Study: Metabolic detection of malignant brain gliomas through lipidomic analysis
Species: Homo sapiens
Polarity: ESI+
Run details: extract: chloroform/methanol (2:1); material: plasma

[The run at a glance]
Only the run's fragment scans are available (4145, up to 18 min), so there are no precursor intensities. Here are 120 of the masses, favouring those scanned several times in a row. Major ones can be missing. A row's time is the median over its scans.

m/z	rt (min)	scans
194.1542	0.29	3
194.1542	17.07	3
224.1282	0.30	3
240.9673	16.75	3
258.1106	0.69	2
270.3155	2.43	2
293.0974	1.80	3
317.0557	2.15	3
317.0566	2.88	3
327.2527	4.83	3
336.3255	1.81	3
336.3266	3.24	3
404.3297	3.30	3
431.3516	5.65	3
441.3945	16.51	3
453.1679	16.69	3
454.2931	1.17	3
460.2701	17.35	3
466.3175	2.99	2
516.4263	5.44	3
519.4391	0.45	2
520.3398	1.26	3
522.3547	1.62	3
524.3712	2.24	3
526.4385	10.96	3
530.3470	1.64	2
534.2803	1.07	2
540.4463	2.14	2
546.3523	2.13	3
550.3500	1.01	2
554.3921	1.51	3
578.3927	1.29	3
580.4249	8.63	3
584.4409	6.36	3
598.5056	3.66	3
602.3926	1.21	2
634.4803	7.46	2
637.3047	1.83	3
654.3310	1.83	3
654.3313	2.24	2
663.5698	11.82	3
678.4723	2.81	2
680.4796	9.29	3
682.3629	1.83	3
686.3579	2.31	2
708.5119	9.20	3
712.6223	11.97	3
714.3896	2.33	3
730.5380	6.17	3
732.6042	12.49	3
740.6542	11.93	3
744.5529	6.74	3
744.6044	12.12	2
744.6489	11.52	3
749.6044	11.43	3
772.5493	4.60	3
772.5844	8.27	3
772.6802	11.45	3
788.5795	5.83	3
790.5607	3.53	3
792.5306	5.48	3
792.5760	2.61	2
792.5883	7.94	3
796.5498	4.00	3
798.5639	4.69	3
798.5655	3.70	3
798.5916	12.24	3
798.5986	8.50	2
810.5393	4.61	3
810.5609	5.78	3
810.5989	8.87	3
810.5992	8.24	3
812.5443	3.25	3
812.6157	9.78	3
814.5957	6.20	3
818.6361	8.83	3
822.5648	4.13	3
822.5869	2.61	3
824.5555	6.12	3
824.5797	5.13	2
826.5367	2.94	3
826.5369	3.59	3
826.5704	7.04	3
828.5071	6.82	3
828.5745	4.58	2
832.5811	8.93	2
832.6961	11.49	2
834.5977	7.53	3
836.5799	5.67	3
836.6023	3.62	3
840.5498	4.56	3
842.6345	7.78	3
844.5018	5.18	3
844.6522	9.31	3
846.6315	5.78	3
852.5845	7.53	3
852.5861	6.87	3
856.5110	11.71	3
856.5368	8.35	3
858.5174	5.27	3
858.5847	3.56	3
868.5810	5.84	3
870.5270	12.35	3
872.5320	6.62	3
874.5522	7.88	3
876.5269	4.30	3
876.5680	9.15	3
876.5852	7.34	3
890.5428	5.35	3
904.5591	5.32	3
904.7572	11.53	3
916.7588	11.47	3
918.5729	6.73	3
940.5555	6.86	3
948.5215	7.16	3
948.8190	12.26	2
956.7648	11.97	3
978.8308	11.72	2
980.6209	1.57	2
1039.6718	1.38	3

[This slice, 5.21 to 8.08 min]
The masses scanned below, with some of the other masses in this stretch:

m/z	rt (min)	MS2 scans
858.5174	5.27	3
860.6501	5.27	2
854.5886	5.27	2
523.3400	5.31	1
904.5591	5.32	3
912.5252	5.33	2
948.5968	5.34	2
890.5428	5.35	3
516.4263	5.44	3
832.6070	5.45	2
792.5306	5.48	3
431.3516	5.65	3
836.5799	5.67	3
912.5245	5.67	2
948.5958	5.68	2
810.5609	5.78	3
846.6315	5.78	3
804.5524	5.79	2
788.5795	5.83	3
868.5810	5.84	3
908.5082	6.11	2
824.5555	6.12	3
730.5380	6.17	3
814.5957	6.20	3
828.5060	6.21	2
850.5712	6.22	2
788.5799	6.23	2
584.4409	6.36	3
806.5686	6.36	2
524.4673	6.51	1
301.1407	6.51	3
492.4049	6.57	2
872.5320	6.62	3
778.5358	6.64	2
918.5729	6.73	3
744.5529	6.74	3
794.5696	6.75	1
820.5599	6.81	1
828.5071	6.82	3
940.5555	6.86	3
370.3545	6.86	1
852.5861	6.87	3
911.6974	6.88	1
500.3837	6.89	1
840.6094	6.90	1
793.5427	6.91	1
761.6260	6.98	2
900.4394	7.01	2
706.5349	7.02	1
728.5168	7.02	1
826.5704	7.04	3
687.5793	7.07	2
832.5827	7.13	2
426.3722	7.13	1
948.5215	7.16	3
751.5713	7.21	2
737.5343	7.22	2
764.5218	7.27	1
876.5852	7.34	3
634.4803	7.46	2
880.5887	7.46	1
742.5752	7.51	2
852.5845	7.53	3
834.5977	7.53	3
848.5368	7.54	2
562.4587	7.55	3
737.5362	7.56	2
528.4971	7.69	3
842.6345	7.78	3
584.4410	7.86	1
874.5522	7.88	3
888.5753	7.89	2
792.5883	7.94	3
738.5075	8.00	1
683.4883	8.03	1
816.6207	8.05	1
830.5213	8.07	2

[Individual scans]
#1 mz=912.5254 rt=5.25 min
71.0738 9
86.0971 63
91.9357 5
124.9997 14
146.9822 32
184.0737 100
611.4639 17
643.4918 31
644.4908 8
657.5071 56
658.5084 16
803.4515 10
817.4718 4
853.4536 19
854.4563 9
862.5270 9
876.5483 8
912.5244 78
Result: Neutral losses: C3H9N to 853.4536. By mass alone: 86.0971 C5H12N+.

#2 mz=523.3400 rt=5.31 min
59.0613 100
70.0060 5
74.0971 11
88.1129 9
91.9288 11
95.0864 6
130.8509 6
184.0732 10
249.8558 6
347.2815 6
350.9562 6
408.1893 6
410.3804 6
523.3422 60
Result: Ion formula C28H52KO6+; adduct and structure open. This ion alone may not settle the call. Some main peaks are unassigned, so the spectrum may be mixed.

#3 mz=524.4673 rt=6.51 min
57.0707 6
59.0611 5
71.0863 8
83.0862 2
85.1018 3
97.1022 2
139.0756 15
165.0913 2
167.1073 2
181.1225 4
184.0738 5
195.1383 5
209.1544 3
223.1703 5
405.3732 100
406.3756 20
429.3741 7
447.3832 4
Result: Formula candidates: C32H62NO4+ 0.68. By mass alone: 71.0863 C5H11+, 57.0707 C4H9+.

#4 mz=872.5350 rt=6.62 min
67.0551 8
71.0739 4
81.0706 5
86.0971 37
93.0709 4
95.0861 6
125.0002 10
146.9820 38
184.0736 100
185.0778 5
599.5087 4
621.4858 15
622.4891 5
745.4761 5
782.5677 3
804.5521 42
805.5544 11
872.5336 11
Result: Tentative composition C47H80NNaO10P+. This ion alone may not settle the call.

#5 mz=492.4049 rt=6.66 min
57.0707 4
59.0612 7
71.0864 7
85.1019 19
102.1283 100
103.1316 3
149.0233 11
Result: Tentative composition C30H54NO4+.

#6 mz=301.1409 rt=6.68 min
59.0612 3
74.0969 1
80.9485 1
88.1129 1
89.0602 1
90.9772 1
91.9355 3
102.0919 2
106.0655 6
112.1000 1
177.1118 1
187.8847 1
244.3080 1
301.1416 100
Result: Tentative composition C13H21N2O6+. The call may need more than this one scan.

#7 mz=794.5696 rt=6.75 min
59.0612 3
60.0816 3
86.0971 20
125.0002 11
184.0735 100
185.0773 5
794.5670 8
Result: Tentative composition C45H81NO8P+.

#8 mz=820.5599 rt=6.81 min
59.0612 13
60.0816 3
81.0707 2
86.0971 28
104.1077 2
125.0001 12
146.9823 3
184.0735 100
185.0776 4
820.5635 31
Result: By mass alone: 86.0971 C5H12N+, 59.0612 C2H7N2+.

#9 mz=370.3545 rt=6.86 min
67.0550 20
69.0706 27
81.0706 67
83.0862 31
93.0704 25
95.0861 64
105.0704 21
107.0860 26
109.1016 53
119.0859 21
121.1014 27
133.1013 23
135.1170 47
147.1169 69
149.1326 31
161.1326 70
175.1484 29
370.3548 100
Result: Ion formula C27H45+; adduct and structure open. The selected precursor is its M+1 isotope peak.

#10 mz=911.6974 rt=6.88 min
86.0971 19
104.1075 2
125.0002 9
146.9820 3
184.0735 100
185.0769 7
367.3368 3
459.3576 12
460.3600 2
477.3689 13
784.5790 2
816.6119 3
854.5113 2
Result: Probably SM 50:9;O2, C55H95N2O6P, as [M+H]+.

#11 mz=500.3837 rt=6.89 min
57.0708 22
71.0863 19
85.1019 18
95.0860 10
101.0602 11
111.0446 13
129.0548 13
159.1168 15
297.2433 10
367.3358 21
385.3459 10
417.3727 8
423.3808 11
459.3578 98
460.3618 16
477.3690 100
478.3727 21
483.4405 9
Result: By mass alone: 159.1168 C12H15+, 95.0860 C7H11+, 85.1019 C6H13+, 71.0863 C5H11+, 57.0708 C4H9+.

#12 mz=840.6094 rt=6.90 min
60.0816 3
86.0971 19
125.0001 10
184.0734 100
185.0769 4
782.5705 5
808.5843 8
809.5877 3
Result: Tentative composition C47H87NO9P+.

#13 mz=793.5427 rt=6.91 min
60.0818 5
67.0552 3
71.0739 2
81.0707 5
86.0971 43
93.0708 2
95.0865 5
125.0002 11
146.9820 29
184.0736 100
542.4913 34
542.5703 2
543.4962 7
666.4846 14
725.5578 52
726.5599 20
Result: By mass alone: 86.0971 C5H12N+, 60.0818 C3H10N+.

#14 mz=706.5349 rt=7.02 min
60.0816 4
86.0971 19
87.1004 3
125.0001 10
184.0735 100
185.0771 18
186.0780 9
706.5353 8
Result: Lipid: PC 30:0 (C38H76NO8P, [M+H]+).

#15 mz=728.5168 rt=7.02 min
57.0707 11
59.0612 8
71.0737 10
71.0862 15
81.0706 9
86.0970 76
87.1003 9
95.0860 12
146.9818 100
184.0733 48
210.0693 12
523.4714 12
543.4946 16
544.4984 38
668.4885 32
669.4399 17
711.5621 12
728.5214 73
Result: Appears at about the same time as scan 14, and together they fit one molecule, C38H76NO8P, as [M+H]+ there and [M+Na]+ here. That would make the ion C38H76NNaO8P+.

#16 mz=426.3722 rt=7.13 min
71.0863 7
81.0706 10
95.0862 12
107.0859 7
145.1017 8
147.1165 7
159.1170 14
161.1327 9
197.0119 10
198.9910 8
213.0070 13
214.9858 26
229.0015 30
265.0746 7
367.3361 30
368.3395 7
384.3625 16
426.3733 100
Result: Tentative composition C29H48NO+. A better scan would help confirm this.

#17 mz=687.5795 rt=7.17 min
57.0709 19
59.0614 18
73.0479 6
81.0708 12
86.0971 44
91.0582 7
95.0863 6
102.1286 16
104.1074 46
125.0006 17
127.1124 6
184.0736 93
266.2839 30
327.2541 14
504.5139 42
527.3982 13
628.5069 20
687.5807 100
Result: Tentative composition C39H80N2O5P+.

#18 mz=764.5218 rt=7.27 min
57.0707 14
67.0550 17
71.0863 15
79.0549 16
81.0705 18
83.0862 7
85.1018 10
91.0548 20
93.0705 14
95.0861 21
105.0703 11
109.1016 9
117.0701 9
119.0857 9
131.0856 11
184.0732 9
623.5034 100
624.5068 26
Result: Ion formula C43H75NO8P+; adduct and structure open.

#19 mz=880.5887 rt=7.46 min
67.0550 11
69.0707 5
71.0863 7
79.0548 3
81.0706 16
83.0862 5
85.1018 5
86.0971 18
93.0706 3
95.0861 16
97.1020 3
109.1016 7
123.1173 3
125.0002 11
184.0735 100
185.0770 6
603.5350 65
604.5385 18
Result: Ion formula C45H87NO13P+; adduct and structure open. A better scan would help confirm this.

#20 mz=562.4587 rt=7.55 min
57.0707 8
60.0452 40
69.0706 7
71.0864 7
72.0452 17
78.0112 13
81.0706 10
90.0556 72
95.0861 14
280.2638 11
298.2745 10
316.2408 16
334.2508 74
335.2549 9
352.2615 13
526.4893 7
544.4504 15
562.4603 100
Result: Level 4: C31H64NO5P | [M+H]+.

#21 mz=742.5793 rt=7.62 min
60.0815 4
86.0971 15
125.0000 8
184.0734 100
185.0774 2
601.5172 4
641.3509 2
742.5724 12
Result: Probably PC O-34:3, C42H80NO7P, as [M+H]+.

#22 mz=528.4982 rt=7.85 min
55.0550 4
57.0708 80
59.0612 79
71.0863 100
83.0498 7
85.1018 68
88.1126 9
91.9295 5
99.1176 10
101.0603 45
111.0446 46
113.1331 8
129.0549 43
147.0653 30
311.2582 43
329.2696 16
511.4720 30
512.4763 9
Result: C32H66NO4+; most likely C32H62O4 as [M+NH4]+. No structure assigned. Class: Fatty Acyls.
Structure candidates for C32H62O4 [M+NH4]+, most likely first:
- bis(11-methyldodecyl) hexanedioate, CC(C)CCCCCCCCCCOC(=O)CCCCC(=O)OCCCCCCCCCCC(C)C (0.16)
- ditridecyl hexanedioate, CCCCCCCCCCCCCOC(=O)CCCCC(=O)OCCCCCCCCCCCCC (0.12)
- not listed (0.72)

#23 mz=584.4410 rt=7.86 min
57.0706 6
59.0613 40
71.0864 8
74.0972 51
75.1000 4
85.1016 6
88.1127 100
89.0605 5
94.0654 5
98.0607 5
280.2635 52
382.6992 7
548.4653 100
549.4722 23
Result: Neutral losses: HCl to 548.4653. By mass alone: 88.1127 C5H14N+, 74.0972 C4H12N+, 71.0864 C5H11+, 59.0613 C2H7N2+, 57.0706 C4H9+.

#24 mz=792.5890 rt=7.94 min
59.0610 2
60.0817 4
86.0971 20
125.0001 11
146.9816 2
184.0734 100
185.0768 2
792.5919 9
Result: Probably PC O-38:6, C46H82NO7P, as [M+H]+.

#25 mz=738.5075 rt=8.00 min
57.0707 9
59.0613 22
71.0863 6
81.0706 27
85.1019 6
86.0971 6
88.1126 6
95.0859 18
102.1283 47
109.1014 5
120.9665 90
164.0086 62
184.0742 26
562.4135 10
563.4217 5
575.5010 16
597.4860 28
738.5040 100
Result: Tentative composition C39H74NNaO8P+. This ion alone may not settle the call.

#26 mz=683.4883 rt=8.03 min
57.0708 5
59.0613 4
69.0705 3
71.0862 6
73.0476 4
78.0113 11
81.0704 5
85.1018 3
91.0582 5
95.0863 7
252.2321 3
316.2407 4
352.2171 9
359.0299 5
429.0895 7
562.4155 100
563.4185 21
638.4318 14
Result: Neutral losses: C2H7N to 638.4318. By mass alone: 95.0863 C7H11+, 71.0862 C5H11+, 57.0708 C4H9+.

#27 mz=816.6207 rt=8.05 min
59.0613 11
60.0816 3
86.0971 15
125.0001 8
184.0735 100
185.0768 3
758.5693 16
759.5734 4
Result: By mass alone: 86.0971 C5H12N+, 59.0613 C2H7N2+.

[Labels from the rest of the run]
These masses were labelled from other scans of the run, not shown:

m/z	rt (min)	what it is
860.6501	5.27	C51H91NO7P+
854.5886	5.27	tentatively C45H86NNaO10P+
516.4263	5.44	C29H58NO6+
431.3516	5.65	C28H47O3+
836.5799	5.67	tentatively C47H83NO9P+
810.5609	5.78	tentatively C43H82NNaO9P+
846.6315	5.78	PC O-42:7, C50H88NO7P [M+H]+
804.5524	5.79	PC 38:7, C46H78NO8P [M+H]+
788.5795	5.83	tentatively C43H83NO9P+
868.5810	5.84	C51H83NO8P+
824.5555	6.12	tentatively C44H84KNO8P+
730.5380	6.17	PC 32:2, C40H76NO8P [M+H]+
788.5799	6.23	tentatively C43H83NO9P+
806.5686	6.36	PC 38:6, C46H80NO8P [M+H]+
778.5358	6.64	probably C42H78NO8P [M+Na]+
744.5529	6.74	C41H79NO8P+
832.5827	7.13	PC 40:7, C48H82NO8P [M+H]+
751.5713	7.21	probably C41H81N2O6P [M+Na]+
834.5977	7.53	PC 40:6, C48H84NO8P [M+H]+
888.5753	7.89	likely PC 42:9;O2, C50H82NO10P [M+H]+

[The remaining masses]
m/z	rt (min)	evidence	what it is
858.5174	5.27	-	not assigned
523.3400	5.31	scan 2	probably C28H52KO6+ (the spectrum may be mixed)
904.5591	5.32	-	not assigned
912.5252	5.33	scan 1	not assigned
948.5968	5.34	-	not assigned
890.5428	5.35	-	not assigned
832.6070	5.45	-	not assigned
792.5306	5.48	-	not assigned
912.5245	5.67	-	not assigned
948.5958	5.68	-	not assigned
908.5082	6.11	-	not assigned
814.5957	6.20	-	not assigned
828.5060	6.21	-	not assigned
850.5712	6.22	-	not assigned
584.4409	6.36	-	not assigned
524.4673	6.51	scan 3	not assigned
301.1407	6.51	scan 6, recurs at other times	tentatively C13H21N2O6+ (perhaps background, or a peak's tail)
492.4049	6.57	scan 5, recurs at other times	tentatively C30H54NO4+ (perhaps background, or a peak's tail)
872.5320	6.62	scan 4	tentatively C47H80NNaO10P+
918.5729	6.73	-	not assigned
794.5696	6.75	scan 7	tentatively C45H81NO8P+
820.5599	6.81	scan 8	not assigned
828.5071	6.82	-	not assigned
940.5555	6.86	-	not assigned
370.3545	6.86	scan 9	perhaps an isotope peak of C27H45+
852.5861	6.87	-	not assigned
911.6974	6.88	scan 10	likely SM 50:9;O2, C55H95N2O6P [M+H]+
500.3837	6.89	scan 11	not assigned
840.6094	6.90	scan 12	tentatively C47H87NO9P+
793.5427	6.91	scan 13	not assigned
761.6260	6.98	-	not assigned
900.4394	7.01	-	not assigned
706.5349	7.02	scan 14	PC 30:0, C38H76NO8P [M+H]+
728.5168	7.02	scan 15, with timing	probably [M+Na]+ of the molecule that gives 706.5349 (PC 30:0)
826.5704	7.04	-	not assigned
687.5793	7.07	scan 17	tentatively C39H80N2O5P+
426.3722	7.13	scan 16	tentatively C29H48NO+
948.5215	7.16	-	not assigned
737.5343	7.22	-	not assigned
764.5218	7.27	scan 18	C43H75NO8P+
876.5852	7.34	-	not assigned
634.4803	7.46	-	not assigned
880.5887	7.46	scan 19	probably C45H87NO13P+
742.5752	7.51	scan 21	likely PC O-34:3, C42H80NO7P [M+H]+
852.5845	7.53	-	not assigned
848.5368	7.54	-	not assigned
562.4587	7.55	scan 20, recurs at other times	probably C31H64NO5P [M+H]+ (perhaps background, or a peak's tail)
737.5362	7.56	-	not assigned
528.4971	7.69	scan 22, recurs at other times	probably C32H62O4 [M+NH4]+ (perhaps background, or a peak's tail)
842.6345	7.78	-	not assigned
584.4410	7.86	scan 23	not assigned
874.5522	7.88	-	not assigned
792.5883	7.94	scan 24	likely PC O-38:6, C46H82NO7P [M+H]+
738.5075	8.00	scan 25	tentatively C39H74NNaO8P+
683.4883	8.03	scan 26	not assigned
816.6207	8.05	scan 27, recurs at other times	not assigned (perhaps background, or a peak's tail)
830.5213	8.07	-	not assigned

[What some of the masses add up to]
- At 7.02 min, 2 masses probably come from one molecule, PC 30:0 (C38H76NO8P): 706.5349 [M+H]+ and 728.5168 [M+Na]+.